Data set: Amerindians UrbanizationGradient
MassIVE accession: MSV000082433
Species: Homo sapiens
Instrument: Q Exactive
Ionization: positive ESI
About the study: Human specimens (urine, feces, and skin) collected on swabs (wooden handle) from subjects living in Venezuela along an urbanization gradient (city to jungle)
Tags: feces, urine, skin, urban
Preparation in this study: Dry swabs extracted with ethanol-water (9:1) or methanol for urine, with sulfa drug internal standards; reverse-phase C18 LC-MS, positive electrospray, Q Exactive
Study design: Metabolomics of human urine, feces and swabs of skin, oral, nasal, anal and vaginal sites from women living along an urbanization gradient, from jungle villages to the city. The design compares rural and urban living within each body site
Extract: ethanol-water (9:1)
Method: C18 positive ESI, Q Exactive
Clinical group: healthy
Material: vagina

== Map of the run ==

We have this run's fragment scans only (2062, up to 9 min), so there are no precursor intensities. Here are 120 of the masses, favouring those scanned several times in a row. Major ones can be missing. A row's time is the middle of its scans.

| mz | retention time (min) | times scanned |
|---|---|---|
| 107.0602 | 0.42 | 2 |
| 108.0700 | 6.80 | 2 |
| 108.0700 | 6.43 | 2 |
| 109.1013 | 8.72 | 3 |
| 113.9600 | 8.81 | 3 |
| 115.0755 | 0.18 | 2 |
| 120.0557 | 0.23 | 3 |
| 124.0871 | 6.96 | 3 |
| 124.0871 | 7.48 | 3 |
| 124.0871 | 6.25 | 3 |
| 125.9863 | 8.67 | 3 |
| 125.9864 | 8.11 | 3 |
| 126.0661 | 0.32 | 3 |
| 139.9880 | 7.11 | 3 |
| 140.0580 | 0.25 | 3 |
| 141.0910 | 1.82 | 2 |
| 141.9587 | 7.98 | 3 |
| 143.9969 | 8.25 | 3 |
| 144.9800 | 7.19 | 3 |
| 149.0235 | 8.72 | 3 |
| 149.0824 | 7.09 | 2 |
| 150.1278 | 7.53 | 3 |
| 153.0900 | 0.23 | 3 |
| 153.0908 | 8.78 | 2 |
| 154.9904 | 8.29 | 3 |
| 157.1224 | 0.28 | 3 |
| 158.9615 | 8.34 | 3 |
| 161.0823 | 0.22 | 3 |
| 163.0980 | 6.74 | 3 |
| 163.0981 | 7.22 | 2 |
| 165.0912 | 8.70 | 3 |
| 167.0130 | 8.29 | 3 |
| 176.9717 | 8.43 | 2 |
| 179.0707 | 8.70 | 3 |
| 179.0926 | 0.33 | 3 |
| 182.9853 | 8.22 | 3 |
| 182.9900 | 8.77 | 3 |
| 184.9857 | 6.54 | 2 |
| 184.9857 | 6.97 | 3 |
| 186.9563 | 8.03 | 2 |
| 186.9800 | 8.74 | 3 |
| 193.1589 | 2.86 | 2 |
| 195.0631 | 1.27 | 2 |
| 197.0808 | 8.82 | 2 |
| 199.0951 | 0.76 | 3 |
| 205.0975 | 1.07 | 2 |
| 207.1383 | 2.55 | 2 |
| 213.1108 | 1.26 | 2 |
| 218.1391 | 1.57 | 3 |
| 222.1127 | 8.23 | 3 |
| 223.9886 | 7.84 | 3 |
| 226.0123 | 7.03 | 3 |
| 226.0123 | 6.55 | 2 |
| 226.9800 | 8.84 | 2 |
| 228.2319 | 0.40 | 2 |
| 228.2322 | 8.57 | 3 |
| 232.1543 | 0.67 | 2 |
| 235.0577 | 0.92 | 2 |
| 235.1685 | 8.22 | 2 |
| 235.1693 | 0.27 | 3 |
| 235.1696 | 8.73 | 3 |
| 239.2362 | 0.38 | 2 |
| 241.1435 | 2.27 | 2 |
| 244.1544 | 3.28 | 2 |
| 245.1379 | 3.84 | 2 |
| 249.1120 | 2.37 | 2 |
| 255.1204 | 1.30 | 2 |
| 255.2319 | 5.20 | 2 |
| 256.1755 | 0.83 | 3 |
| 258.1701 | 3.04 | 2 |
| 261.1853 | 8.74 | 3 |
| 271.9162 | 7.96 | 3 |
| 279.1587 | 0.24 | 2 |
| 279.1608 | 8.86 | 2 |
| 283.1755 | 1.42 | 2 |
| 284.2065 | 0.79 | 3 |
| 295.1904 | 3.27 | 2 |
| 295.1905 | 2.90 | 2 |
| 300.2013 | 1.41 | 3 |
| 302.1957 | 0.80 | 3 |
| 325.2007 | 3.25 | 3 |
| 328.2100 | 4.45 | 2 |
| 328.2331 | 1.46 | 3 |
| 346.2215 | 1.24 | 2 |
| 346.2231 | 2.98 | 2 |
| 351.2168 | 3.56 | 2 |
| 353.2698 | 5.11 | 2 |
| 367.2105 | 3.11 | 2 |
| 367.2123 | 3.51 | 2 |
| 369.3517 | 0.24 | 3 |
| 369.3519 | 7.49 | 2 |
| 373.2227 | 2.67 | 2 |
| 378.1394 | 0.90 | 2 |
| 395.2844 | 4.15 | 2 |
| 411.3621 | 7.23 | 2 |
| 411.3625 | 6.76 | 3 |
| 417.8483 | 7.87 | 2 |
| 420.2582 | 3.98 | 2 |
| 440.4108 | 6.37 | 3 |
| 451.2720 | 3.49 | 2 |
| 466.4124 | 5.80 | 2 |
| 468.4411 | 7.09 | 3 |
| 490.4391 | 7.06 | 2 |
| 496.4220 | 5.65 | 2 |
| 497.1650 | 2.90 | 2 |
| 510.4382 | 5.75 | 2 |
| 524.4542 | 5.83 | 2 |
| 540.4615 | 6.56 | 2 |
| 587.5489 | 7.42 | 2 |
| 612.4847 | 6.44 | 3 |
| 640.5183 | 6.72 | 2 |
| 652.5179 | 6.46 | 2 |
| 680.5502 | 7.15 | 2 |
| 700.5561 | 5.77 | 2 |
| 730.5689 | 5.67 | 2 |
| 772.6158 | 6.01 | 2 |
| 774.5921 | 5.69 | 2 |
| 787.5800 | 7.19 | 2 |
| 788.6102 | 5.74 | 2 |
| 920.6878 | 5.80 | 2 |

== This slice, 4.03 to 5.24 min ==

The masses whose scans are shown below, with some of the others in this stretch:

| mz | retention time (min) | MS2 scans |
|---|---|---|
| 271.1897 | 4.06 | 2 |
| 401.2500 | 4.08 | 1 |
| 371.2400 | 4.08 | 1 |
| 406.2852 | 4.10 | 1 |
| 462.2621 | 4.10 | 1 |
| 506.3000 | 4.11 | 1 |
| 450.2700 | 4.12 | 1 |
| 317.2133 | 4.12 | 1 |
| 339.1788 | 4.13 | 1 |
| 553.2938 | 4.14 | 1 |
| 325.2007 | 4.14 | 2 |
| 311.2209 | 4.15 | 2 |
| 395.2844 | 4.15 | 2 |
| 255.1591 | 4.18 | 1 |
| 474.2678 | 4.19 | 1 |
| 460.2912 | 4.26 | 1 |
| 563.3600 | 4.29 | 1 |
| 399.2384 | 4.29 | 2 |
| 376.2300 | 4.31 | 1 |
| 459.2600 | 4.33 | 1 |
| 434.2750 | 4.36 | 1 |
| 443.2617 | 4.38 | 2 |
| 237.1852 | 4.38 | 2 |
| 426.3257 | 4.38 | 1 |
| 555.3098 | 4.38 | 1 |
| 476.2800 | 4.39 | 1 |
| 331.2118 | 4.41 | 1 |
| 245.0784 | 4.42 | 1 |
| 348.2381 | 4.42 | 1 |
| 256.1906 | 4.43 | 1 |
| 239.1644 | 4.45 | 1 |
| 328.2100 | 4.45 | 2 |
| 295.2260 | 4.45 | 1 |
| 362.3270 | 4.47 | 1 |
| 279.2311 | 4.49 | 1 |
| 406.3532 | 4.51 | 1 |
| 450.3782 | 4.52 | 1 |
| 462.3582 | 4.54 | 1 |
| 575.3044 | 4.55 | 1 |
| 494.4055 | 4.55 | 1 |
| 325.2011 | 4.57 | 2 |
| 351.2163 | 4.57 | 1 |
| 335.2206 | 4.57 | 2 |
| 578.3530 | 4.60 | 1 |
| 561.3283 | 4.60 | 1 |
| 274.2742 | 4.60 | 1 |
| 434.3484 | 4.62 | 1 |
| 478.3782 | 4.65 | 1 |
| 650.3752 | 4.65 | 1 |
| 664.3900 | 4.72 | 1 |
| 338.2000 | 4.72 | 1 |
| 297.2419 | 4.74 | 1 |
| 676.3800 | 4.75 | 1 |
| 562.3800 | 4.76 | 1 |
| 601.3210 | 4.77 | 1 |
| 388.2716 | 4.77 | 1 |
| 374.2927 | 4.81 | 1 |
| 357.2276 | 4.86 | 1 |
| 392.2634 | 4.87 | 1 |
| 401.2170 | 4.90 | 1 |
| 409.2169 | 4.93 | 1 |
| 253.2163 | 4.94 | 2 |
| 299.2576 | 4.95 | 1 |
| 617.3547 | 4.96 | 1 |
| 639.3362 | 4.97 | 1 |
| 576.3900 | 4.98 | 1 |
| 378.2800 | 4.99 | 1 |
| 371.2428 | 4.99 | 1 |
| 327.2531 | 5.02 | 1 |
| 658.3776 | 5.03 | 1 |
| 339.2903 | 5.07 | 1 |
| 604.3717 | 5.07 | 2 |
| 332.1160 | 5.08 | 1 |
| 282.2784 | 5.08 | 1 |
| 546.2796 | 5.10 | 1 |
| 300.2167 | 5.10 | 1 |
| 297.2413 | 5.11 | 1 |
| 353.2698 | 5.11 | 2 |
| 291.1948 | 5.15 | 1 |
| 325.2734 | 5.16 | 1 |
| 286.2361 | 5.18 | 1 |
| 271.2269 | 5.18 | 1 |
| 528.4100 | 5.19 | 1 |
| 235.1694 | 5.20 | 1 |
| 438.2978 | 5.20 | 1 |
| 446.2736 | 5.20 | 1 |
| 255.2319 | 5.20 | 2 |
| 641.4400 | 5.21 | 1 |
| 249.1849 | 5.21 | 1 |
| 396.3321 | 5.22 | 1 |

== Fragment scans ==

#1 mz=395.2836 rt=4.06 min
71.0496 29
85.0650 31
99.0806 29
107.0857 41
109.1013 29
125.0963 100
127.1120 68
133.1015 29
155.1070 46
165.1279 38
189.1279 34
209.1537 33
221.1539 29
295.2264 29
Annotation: Low-mass fragments fit 165.1279 C11H17O+, 155.1070 C9H15O2+, 133.1015 C10H13+, 109.1013 C8H13+, 107.0857 C8H11+, 85.0650 C5H9O+, 71.0496 C4H7O+. Ranked ion formulas (unconfirmed): C20H43O5S+, score 0.08.

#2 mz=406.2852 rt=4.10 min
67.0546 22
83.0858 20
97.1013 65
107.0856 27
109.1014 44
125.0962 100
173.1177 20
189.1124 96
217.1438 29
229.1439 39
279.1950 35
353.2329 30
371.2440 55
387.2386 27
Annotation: Low-mass fragments fit 173.1177 C9H17O3+, 109.1014 C8H13+, 107.0856 C8H11+, 97.1013 C7H13+, 83.0858 C6H11+, 67.0546 C5H7+.

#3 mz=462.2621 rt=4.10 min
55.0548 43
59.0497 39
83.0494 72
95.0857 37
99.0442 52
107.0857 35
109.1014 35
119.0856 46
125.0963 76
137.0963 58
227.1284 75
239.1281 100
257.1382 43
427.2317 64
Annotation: Low-mass fragments fit 119.0856 C9H11+, 109.1014 C8H13+, 107.0857 C8H11+, 99.0442 C5H7O2+, 95.0857 C7H11+, 83.0494 C5H7O+, 59.0497 C3H7O+, 55.0548 C4H7+.

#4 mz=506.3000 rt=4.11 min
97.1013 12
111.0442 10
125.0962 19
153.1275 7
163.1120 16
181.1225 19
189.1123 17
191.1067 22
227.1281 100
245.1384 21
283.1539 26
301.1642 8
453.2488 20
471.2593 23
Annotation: Likely formula C24H40O10 ([M+NH4]+, ion C24H44NO10+). Estimated probability 0.88.
Peak formulas, by exact mass:
- 97.1013 C7H13+
- 111.0442 C6H7O2+
- 125.0962 C8H13O+
- 153.1275 C10H17O+
- 163.1120 C11H15O+
- 181.1225 C11H17O2+
- 189.1123 C9H17O4+
- 191.1067 C12H15O2+
- 227.1281 C12H19O4+
- 245.1384 C12H21O5+
- 283.1539 C15H23O5+
- 301.1642 C15H25O6+
- 453.2488 C24H37O8+ (loss of 2 H2O + NH3)
- 471.2593 C24H39O9+ (loss of H2O + NH3)

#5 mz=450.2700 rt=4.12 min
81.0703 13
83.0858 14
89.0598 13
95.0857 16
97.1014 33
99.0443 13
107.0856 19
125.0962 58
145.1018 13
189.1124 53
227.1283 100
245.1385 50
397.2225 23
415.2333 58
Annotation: Best ion formula, uncertain: C21H40NO9+.
Peak formulas, by exact mass:
- 81.0703 C6H9+
- 83.0858 C6H11+
- 89.0598 C4H9O2+
- 95.0857 C7H11+
- 97.1014 C7H13+
- 99.0443 C5H7O2+
- 107.0856 C8H11+
- 125.0962 C8H13O+
- 145.1018 C11H13+
- 189.1124 C9H17O4+
- 227.1283 C12H19O4+
- 245.1385 C12H21O5+
- 397.2225 C21H33O7+ (loss of 2 H2O + NH3)
- 415.2333 C21H35O8+ (loss of H2O + NH3)

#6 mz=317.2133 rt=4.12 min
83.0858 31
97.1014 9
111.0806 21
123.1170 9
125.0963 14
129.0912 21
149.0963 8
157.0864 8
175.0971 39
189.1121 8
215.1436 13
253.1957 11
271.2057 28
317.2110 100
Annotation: Best ion formula, uncertain: C20H29O3+. Estimated probability 0.80.
Peak formulas, by exact mass:
- 83.0858 C6H11+
- 97.1014 C7H13+
- 111.0806 C7H11O+
- 123.1170 C9H15+ (loss of C11H14O3)
- 125.0963 C8H13O+ (loss of C12H16O2)
- 129.0912 C7H13O2+ (loss of C13H16O)
- 149.0963 C10H13O+ (loss of C10H16O2)
- 157.0864 C8H13O3+ (loss of C12H16)
- 215.1436 C15H19O+ (loss of C5H10O2)
- 253.1957 C19H25+ (loss of CH2O2 + H2O)
- 271.2057 C19H27O+ (loss of CH2O2)
- 317.2110 precursor

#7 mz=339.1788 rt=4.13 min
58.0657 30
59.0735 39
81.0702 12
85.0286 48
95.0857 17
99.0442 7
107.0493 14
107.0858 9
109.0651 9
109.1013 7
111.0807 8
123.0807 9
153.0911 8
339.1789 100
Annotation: Best ion formula, uncertain: C16H28NaO6+. This ion alone may not settle the call. Estimated probability 0.60.
Peak formulas, by exact mass:
- 81.0702 C6H9+
- 85.0286 C4H5O2+
- 95.0857 C7H11+
- 99.0442 C5H7O2+
- 107.0493 C7H7O+
- 107.0858 C8H11+
- 109.0651 C7H9O+
- 109.1013 C8H13+
- 111.0807 C7H11O+
- 123.0807 C8H11O+
- 153.0911 C9H13O2+ (loss of C7H15NaO4)
- 339.1789 precursor

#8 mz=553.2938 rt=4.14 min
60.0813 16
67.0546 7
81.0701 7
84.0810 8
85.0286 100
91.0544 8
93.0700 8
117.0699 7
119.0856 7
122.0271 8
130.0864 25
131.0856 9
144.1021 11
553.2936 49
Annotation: Low-mass fragments fit 131.0856 C10H11+, 119.0856 C9H11+, 117.0699 C9H9+, 93.0700 C7H9+, 91.0544 C7H7+, 85.0286 C4H5O2+, 84.0810 C5H10N+, 81.0701 C6H9+, 67.0546 C5H7+, 60.0813 C3H10N+. Ranked ion formulas (unconfirmed): C28H45N2O7S+, score 0.16.

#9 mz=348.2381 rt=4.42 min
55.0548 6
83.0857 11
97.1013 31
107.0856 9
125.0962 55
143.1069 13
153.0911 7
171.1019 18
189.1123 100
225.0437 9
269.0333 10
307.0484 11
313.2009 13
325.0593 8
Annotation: Likely formula C17H30O6 ([M+NH4]+, ion C17H34NO6+). Estimated probability 0.99.
Peak formulas, by exact mass:
- 55.0548 C4H7+
- 83.0857 C6H11+
- 97.1013 C7H13+
- 107.0856 C8H11+
- 125.0962 C8H13O+
- 143.1069 C8H15O2+
- 153.0911 C9H13O2+
- 171.1019 C9H15O3+ (loss of C8H19NO3)
- 189.1123 C9H17O4+ (loss of C8H17NO2)
- 313.2009 C17H29O5+ (loss of H2O + NH3)

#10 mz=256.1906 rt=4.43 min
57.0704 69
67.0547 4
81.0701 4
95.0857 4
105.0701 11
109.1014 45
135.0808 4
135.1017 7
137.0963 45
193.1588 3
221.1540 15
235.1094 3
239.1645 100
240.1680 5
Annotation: Ion formula C14H26NO3+; adduct and structure open. Estimated probability 1.00.
Peak formulas, by exact mass:
- 57.0704 C4H9+ (loss of C10H17NO3)
- 105.0701 C8H9+
- 109.1014 C8H13+ (loss of C6H13NO3)
- 135.1017 C6H15O3+ (loss of C8H11N)
- 137.0963 C9H13O+ (loss of C5H13NO2)
- 221.1540 C14H21O2+ (loss of H2O + NH3)
- 239.1645 C14H23O3+ (loss of NH3)

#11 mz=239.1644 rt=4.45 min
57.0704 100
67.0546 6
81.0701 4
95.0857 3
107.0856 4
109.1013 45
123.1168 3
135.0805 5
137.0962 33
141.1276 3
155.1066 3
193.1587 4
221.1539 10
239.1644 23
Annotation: Ion formula C14H23O3+; adduct and structure open. Estimated probability 1.00.
Peak formulas, by exact mass:
- 57.0704 C4H9+ (loss of C10H14O3)
- 67.0546 C5H7+ (loss of C9H16O3)
- 107.0856 C8H11+ (loss of C6H12O3)
- 109.1013 C8H13+ (loss of C6H10O3)
- 135.0805 C9H11O+ (loss of C5H12O2)
- 137.0962 C9H13O+ (loss of C5H10O2)
- 193.1587 C13H21O+ (loss of CH2O2)
- 221.1539 C14H21O2+ (loss of H2O)
- 239.1644 precursor

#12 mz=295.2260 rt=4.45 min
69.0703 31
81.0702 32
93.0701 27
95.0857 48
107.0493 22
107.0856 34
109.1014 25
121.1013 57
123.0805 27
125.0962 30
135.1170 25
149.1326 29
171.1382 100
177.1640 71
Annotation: Likely formula C18H30O3 ([M+H]+, ion C18H31O3+). Estimated probability 0.90.
Peak formulas, by exact mass:
- 69.0703 C5H9+
- 81.0702 C6H9+
- 93.0701 C7H9+
- 95.0857 C7H11+
- 107.0493 C7H7O+ (loss of C11H24O2)
- 107.0856 C8H11+ (loss of C10H20O3)
- 109.1014 C8H13+ (loss of C10H18O3)
- 123.0805 C8H11O+ (loss of C10H20O2)
- 125.0962 C8H13O+ (loss of C10H18O2)
- 135.1170 C10H15+ (loss of C8H16O3)
- 149.1326 C11H17+ (loss of C7H14O3)
- 171.1382 C10H19O2+ (loss of C8H12O)
- 177.1640 C13H21+ (loss of C5H10O3)

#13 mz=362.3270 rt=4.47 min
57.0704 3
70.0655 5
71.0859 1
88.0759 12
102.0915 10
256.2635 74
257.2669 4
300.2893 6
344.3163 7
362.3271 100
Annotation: Likely formula C20H43NO4 ([M+H]+, ion C20H44NO4+). Estimated probability 0.98.
Possible structures for C20H43NO4 [M+H]+ (probability):
- CCCCCCCCCCCCN(CCO)CCOCCOCCO (in silico) 0.15
- CCCCCCCCCCCCN(CCOCCO)CCOCCO 0.06
- something else 0.79
Peak formulas, by exact mass:
- 70.0655 C4H8N+
- 88.0759 C4H10NO+
- 102.0915 C5H12NO+
- 256.2635 C16H34NO+ (loss of C4H10O3)
- 300.2893 C18H38NO2+ (loss of C2H6O2)
- 344.3163 C20H42NO3+ (loss of H2O)
- 362.3271 precursor

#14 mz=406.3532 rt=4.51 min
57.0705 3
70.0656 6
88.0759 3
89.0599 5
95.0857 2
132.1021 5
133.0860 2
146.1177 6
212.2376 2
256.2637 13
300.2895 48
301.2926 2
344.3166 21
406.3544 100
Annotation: Ion formula C22H48NO5+; adduct and structure open. Estimated probability 0.98.
Peak formulas, by exact mass:
- 57.0705 C4H9+
- 70.0656 C4H8N+
- 88.0759 C4H10NO+
- 132.1021 C6H14NO2+
- 146.1177 C7H16NO2+
- 212.2376 C14H30N+ (loss of C8H18O5)
- 256.2637 C16H34NO+ (loss of C6H14O4)
- 300.2895 C18H38NO2+ (loss of C4H10O3)
- 344.3166 C20H42NO3+ (loss of C2H6O2)
- 406.3544 precursor

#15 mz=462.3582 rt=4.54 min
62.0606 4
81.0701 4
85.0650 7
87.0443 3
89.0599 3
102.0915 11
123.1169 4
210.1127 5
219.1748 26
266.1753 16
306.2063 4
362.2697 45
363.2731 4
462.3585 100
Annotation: Likely formula C28H47NO4 ([M+H]+, ion C28H48NO4+). Estimated probability 0.92.
Possible structures for C28H47NO4 [M+H]+ (probability):
- CC(C)(C)c1cc(CCC(=O)OCCN2C(C)(C)CC(O)CC2(C)C)cc(C(C)(C)C)c1O (in silico) 0.21
- CC(C)(C)c1cc(CCC(=O)OC2CC(C)(C)N(CCO)C(C)(C)C2)cc(C(C)(C)C)c1O 0.04
- CCCCc1cc(CCC(=O)OCCN2C(C)(C)CC(O)CC2(C)C)cc(CCCC)c1O 0.04
- something else 0.71
Peak formulas, by exact mass:
- 62.0606 C2H8NO+
- 81.0701 C6H9+
- 85.0650 C5H9O+
- 87.0443 C4H7O2+
- 102.0915 C5H12NO+
- 123.1169 C9H15+
- 210.1127 C11H16NO3+
- 219.1748 C15H23O+
- 266.1753 C15H24NO3+ (loss of C13H24O)
- 306.2063 C18H28NO3+ (loss of C10H20O)
- 362.2697 C22H36NO3+ (loss of C6H12O)
- 462.3585 precursor

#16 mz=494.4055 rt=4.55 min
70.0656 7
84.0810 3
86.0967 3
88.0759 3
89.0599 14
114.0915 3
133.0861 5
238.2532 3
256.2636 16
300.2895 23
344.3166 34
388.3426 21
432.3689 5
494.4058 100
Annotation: Likely formula C26H55NO7 ([M+H]+, ion C26H56NO7+). Estimated probability 0.94.
Possible structures for C26H55NO7 [M+H]+ (probability):
- CCCCCCCCCCCCN(CCOCCOCCO)CCOCCOCCOCCO (in silico) 0.22
- something else 0.78
Peak formulas, by exact mass:
- 70.0656 C4H8N+
- 84.0810 C5H10N+
- 86.0967 C5H12N+
- 88.0759 C4H10NO+
- 114.0915 C6H12NO+
- 238.2532 C16H32N+
- 256.2636 C16H34NO+
- 300.2895 C18H38NO2+ (loss of C8H18O5)
- 344.3166 C20H42NO3+ (loss of C6H14O4)
- 388.3426 C22H46NO4+ (loss of C4H10O3)
- 432.3689 C24H50NO5+ (loss of C2H6O2)
- 494.4058 precursor

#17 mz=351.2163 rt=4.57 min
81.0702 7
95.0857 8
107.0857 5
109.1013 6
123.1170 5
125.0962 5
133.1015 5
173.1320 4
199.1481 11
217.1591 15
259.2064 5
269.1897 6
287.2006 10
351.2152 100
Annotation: Ion formula C20H31O5+; adduct and structure open. Estimated probability 0.99.
Peak formulas, by exact mass:
- 81.0702 C6H9+
- 95.0857 C7H11+
- 107.0857 C8H11+
- 109.1013 C8H13+
- 123.1170 C9H15+
- 125.0962 C8H13O+
- 133.1015 C10H13+
- 173.1320 C13H17+ (loss of C7H14O5)
- 199.1481 C15H19+ (loss of C5H12O5)
- 217.1591 C15H21O+ (loss of C5H10O4)
- 259.2064 C18H27O+ (loss of C2H4O4)
- 269.1897 C19H25O+
- 287.2006 C19H27O2+ (loss of CH2O2 + H2O)
- 351.2152 precursor

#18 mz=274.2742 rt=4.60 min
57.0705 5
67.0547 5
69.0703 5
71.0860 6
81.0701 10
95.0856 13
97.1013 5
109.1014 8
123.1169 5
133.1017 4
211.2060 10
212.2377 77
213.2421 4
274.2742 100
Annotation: Ion formula C16H36NO2+; adduct and structure open. Estimated probability 1.00.
Peak formulas, by exact mass:
- 57.0705 C4H9+
- 67.0547 C5H7+
- 69.0703 C5H9+
- 71.0860 C5H11+
- 81.0701 C6H9+
- 95.0856 C7H11+
- 97.1013 C7H13+
- 109.1014 C8H13+
- 123.1169 C9H15+
- 211.2060 C14H27O+
- 212.2377 C14H30N+ (loss of C2H6O2)
- 274.2742 precursor

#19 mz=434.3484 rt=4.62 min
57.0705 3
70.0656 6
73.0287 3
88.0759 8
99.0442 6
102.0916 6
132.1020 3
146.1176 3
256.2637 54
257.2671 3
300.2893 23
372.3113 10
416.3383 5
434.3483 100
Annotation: C23H48NO6+ fits the precursor's mass; [M+H]+ of C23H47NO6. Structure not assigned.
Peak formulas, by exact mass:
- 57.0705 C4H9+
- 70.0656 C4H8N+
- 73.0287 C3H5O2+
- 88.0759 C4H10NO+
- 99.0442 C5H7O2+
- 102.0916 C5H12NO+
- 132.1020 C6H14NO2+
- 146.1176 C7H16NO2+
- 256.2637 C16H34NO+ (loss of C7H14O5)
- 300.2893 C18H38NO2+ (loss of C5H10O4)
- 372.3113 C21H42NO4+ (loss of C2H6O2)
- 416.3383 C23H46NO5+ (loss of H2O)
- 434.3483 precursor

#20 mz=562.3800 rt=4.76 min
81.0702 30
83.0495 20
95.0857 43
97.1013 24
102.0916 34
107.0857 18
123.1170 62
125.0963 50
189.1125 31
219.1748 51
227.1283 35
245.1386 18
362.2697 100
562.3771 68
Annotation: Low-mass fragments fit 123.1170 C9H15+, 107.0857 C8H11+, 102.0916 C5H12NO+, 97.1013 C7H13+, 95.0857 C7H11+, 83.0495 C5H7O+, 81.0702 C6H9+.

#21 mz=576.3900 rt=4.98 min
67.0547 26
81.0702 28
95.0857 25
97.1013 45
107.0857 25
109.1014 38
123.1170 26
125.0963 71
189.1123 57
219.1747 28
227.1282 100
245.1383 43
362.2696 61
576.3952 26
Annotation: Ranked ion formulas (unconfirmed): C33H54NO7+, score 0.83. Under C33H54NO7+: assigned product ions: 362.2696 C22H36NO3+, 245.1383 C12H21O5+, 227.1282 C12H19O4+, 219.1747 C15H23O+, 189.1123 C9H17O4+, 125.0963 C8H13O+, 123.1170 C9H15+, 109.1014 C8H13+, 107.0857 C8H11+, 97.1013 C7H13+, 95.0857 C7H11+, 81.0702 C6H9+, 67.0547 C5H7+.

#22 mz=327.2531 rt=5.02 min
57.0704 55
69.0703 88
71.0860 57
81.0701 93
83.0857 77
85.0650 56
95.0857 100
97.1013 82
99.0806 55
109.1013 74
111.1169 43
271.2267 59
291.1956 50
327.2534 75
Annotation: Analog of MG 18:1; mass difference -30.0470, -C2H6. So [M+H]+ of C19H34O4. The scaffold is a hypothesis.
Peak formulas, by exact mass:
- 57.0704 C4H9+
- 69.0703 C5H9+
- 71.0860 C5H11+
- 81.0701 C6H9+
- 83.0857 C6H11+
- 85.0650 C5H9O+
- 95.0857 C7H11+
- 97.1013 C7H13+
- 99.0806 C6H11O+
- 109.1013 C8H13+
- 111.1169 C8H15+
- 327.2534 precursor

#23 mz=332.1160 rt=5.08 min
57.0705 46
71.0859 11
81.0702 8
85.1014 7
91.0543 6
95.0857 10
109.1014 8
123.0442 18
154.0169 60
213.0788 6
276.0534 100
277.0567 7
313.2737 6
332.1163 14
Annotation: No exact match. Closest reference: Bumetrizole, Cc1cc(-n2nc3ccc(Cl)cc3n2)c(O)c(C(C)(C)C)c1 ([M+H]+ 316.1211), shifted by +15.9949 (+O). So [M+H]+ of C17H18ClN3O2. Treat the relationship as a lead only.
Peak formulas, by exact mass:
- 57.0705 C4H9+
- 81.0702 C6H9+
- 123.0442 C7H7O2+
- 154.0169 C6H5ClN3+ (loss of C11H14O2)
- 213.0788 C10H14ClN2O+ (loss of C7H5NO)
- 276.0534 C13H11ClN3O2+ (loss of C4H8)
- 332.1163 precursor

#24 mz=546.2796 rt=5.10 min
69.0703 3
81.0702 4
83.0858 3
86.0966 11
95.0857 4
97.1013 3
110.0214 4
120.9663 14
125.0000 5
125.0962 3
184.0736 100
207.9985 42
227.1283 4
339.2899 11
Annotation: Ion formula C24H46NNaO9P+; adduct and structure open. This ion alone may not settle the call. Estimated probability 0.96.
Peak formulas, by exact mass:
- 86.0966 C5H12N+
- 110.0214 C3H5NNaO2+
- 207.9985 C3H8NNaO6P+
- 339.2899 C21H39O3+

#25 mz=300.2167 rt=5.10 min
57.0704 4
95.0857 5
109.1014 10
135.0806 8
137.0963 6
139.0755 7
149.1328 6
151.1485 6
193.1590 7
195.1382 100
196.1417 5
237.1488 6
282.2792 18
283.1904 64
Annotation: Likely formula C16H26O4 ([M+NH4]+, ion C16H30NO4+). Estimated probability 0.96.
Peak formulas, by exact mass:
- 57.0704 C4H9+
- 95.0857 C7H11+
- 109.1014 C8H13+ (loss of C8H17NO4)
- 135.0806 C9H11O+
- 137.0963 C9H13O+ (loss of C7H17NO3)
- 139.0755 C8H11O2+ (loss of C8H19NO2)
- 149.1328 C11H17+ (loss of C5H13NO4)
- 151.1485 C11H19+ (loss of C5H11NO4)
- 193.1590 C13H21O+ (loss of C3H9NO3)
- 195.1382 C12H19O2+ (loss of C4H11NO2)
- 237.1488 C14H21O3+
- 283.1904 C16H27O4+ (loss of NH3)

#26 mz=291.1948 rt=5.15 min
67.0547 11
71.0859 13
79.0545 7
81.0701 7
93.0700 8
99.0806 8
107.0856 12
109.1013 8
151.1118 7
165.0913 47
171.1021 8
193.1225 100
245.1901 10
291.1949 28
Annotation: Ion formula C18H27O3+; adduct and structure open. Estimated probability 0.99.
Peak formulas, by exact mass:
- 67.0547 C5H7+
- 71.0859 C5H11+
- 79.0545 C6H7+
- 81.0701 C6H9+
- 93.0700 C7H9+ (loss of C11H18O3)
- 99.0806 C6H11O+ (loss of C12H16O2)
- 107.0856 C8H11+ (loss of C10H16O3)
- 109.1013 C8H13+ (loss of C10H14O3)
- 151.1118 C10H15O+ (loss of C8H12O2)
- 165.0913 C10H13O2+ (loss of C8H14O)
- 171.1021 C9H15O3+ (loss of C9H12)
- 193.1225 C12H17O2+ (loss of C6H10O)
- 245.1901 C17H25O+ (loss of CH2O2)
- 291.1949 precursor

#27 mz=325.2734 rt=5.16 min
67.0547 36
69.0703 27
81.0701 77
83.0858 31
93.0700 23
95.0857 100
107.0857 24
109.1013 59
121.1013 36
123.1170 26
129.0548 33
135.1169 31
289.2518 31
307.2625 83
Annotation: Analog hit: FA 16:1 | [M+H-H2O]+ | delta +88.0524 | +C4H8O2. That gives C20H37O3+. The scaffold is a hypothesis.
Peak formulas, by exact mass:
- 67.0547 C5H7+
- 69.0703 C5H9+
- 81.0701 C6H9+
- 83.0858 C6H11+
- 93.0700 C7H9+
- 95.0857 C7H11+
- 107.0857 C8H11+
- 109.1013 C8H13+
- 123.1170 C9H15+
- 135.1169 C10H15+ (loss of C10H22O3)
- 307.2625 C20H35O2+ (loss of H2O)

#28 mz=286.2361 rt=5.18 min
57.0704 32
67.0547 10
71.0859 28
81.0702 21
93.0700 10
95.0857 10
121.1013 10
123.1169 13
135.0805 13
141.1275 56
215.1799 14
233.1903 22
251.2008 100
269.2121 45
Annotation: Likely formula C16H28O3 ([M+NH4]+, ion C16H32NO3+). Estimated probability 0.99.
Peak formulas, by exact mass:
- 57.0704 C4H9+
- 67.0547 C5H7+
- 71.0859 C5H11+
- 81.0702 C6H9+
- 93.0700 C7H9+
- 95.0857 C7H11+ (loss of C9H21NO3)
- 123.1169 C9H15+ (loss of C7H17NO3)
- 135.0805 C9H11O+
- 141.1275 C9H17O+ (loss of C7H15NO2)
- 215.1799 C16H23+
- 233.1903 C16H25O+ (loss of 2 H2O + NH3)
- 251.2008 C16H27O2+ (loss of H2O + NH3)
- 269.2121 C16H29O3+ (loss of NH3)

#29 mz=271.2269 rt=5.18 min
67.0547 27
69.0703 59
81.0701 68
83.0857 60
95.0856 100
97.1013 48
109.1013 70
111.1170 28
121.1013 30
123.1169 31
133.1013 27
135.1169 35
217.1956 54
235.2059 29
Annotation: Level 3: related to FA 18:2;O, with -C2H2 (-26.0157 Da). That gives C16H30O3 ([M+H]+). Probably C2H2 fewer; the site is not known. Treat the relationship as a lead only.
Peak formulas, by exact mass:
- 67.0547 C5H7+
- 69.0703 C5H9+
- 81.0701 C6H9+ (loss of C10H22O3)
- 83.0857 C6H11+ (loss of C10H20O3)
- 95.0856 C7H11+ (loss of C9H20O3)
- 97.1013 C7H13+ (loss of C9H18O3)
- 109.1013 C8H13+ (loss of C8H18O3)
- 111.1170 C8H15+ (loss of C8H16O3)
- 123.1169 C9H15+ (loss of C7H16O3)
- 133.1013 C10H13+
- 135.1169 C10H15+
- 217.1956 C16H25+ (loss of 3 H2O)
- 235.2059 C16H27O+ (loss of 2 H2O)

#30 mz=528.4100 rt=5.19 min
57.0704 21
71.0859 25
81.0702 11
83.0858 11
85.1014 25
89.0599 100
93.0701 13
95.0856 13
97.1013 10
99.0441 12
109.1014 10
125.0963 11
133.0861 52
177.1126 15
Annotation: Likely formula C26H54O9 ([M+NH4]+, ion C26H58NO9+). Estimated probability 0.94.
Possible structures for C26H54O9 [M+NH4]+ (probability):
- CCCCCCCCCCOCCOCCOCCOCCOCCOCCOCCOCCO 0.46
- CC(C)CCCCCCCOCCOCCOCCOCCOCCOCCOCCOCCO 0.05
- something else 0.49
Peak formulas, by exact mass:
- 57.0704 C4H9+
- 71.0859 C5H11+
- 81.0702 C6H9+
- 83.0858 C6H11+
- 85.1014 C6H13+
- 89.0599 C4H9O2+
- 93.0701 C7H9+
- 95.0856 C7H11+
- 97.1013 C7H13+
- 99.0441 C5H7O2+
- 109.1014 C8H13+
- 125.0963 C8H13O+
- 133.0861 C6H13O3+
- 177.1126 C8H17O4+

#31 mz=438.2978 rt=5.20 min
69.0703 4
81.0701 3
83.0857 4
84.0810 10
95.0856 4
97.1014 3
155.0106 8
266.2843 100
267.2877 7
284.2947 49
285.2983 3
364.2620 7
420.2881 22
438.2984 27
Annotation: C21H44NO6P, seen as [M+H]+: LPE O-16:1.
Peak formulas, by exact mass:
- 81.0701 C6H9+
- 83.0857 C6H11+
- 84.0810 C5H10N+
- 95.0856 C7H11+
- 97.1014 C7H13+
- 155.0106 C3H8O5P+
- 266.2843 C18H36N+ (loss of C3H9O6P)
- 284.2947 C18H38NO+ (loss of C3H7O5P)
- 364.2620 C18H39NO4P+ (loss of C3H6O2)
- 420.2881 C21H43NO5P+ (loss of H2O)
- 438.2984 precursor

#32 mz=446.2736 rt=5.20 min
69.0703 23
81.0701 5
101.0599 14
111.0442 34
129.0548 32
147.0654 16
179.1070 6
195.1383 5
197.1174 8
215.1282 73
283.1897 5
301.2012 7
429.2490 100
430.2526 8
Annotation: Ion formula C22H40NO8+; adduct and structure open. Estimated probability 1.00.
Peak formulas, by exact mass:
- 69.0703 C5H9+
- 81.0701 C6H9+
- 101.0599 C5H9O2+
- 111.0442 C6H7O2+
- 129.0548 C6H9O3+
- 147.0654 C6H11O4+
- 179.1070 C11H15O2+
- 195.1383 C12H19O2+
- 197.1174 C11H17O3+
- 215.1282 C11H19O4+
- 283.1897 C16H27O4+ (loss of C6H13NO4)
- 301.2012 C16H29O5+ (loss of C6H11NO3)
- 429.2490 C22H37O8+ (loss of NH3)

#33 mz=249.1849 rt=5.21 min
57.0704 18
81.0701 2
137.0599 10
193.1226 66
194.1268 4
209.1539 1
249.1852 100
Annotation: Ion formula C16H25O2+; adduct and structure open. Estimated probability 1.00.
Peak formulas, by exact mass:
- 57.0704 C4H9+ (loss of C12H16O2)
- 137.0599 C8H9O2+ (loss of C8H16)
- 193.1226 C12H17O2+ (loss of C4H8)
- 249.1852 precursor

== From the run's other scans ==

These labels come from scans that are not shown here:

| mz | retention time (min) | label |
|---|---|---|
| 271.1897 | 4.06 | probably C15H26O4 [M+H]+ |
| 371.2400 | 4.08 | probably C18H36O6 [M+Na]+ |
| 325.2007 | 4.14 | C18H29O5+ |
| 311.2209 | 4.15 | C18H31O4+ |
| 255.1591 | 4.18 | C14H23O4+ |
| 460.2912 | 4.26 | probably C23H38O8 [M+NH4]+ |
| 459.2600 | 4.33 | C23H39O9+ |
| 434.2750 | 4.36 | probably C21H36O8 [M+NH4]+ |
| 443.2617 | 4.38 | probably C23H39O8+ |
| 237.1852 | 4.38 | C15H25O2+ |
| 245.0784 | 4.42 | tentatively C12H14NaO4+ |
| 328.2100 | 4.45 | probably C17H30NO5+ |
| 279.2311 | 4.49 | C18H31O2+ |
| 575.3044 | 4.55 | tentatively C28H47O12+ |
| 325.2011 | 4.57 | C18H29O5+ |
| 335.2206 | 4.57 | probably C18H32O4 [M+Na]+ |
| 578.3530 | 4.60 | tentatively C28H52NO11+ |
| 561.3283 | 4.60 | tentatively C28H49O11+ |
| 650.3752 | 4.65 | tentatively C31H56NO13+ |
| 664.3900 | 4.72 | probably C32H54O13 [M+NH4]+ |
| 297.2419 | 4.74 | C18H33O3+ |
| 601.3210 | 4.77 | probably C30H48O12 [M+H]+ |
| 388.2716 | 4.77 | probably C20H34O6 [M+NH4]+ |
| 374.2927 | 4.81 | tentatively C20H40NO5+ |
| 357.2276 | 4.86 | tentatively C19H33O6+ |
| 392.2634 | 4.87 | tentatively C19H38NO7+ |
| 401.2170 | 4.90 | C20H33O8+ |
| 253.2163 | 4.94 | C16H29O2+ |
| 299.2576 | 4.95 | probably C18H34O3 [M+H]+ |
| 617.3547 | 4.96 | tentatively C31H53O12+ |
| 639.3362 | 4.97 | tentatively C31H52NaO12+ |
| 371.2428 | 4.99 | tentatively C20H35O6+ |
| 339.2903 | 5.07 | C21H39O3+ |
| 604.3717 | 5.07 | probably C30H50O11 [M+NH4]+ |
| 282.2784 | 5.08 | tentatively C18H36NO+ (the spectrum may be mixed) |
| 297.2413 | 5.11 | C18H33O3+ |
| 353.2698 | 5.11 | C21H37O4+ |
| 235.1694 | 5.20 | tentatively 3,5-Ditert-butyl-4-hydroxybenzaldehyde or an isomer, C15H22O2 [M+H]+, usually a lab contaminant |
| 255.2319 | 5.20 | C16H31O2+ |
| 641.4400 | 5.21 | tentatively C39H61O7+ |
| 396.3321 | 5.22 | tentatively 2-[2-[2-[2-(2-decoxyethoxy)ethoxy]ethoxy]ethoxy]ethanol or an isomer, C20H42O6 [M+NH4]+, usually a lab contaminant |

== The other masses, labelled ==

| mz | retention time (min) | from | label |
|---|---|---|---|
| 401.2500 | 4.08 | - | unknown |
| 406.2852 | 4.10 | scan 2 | unknown |
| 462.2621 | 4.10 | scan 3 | unknown |
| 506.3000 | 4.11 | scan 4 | probably C24H40O10 [M+NH4]+ |
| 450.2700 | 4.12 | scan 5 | tentatively C21H40NO9+ |
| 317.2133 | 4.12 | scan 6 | tentatively C20H29O3+ |
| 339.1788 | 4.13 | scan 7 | tentatively C16H28NaO6+ |
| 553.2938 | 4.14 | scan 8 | unknown |
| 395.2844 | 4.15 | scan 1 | unknown |
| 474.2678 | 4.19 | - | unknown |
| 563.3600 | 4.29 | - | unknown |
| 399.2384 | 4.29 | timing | probably [M+H-H2O]+ of the molecule that gives 434.2750 (C21H36O8) |
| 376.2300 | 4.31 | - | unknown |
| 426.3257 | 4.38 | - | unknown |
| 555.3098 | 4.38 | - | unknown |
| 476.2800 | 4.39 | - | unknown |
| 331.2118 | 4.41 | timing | probably [M+H]+ of the molecule that gives 348.2381 (C17H30O6) |
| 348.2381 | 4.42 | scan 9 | probably C17H30O6 [M+NH4]+ |
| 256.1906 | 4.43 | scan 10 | C14H26NO3+ |
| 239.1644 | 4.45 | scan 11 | C14H23O3+ |
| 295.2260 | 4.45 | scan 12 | probably C18H30O3 [M+H]+ |
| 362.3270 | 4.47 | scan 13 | probably C20H43NO4 [M+H]+ |
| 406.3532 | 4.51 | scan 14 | C22H48NO5+ |
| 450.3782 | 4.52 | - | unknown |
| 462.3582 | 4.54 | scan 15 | probably C28H47NO4 [M+H]+ |
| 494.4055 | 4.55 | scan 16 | probably C26H55NO7 [M+H]+ |
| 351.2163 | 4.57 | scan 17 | C20H31O5+ |
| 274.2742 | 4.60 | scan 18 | C16H36NO2+ |
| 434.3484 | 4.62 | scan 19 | probably C23H47NO6 [M+H]+ |
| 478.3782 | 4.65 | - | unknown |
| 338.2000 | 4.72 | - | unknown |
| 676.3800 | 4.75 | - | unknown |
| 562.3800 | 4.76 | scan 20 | unknown |
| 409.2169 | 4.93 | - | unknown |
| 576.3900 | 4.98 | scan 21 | unknown |
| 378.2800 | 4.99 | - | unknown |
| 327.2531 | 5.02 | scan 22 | probably C19H34O4 [M+H]+ |
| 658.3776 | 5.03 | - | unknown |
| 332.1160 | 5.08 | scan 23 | probably C17H18ClN3O2 [M+H]+ |
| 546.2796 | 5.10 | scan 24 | probably C24H46NNaO9P+ |
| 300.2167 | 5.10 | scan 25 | probably C16H26O4 [M+NH4]+ |
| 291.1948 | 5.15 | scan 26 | C18H27O3+ |
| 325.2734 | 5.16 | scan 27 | C20H37O3+ |
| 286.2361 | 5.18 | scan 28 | probably C16H28O3 [M+NH4]+ |
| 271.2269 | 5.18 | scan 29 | probably C16H30O3 [M+H]+ |
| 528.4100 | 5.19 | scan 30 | probably C26H54O9 [M+NH4]+ |
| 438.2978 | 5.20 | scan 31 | putatively LPE O-16:1, C21H44NO6P [M+H]+ |
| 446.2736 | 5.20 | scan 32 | C22H40NO8+ |
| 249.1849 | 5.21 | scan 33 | C16H25O2+ |

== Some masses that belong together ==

- At 4.36 min, 2 masses probably come from one molecule, C21H36O8: 434.2750 [M+NH4]+ and 399.2384 [M+H-H2O]+.
- At 4.42 min, 2 masses probably come from one molecule, C17H30O6: 348.2381 [M+NH4]+ and 331.2118 [M+H]+.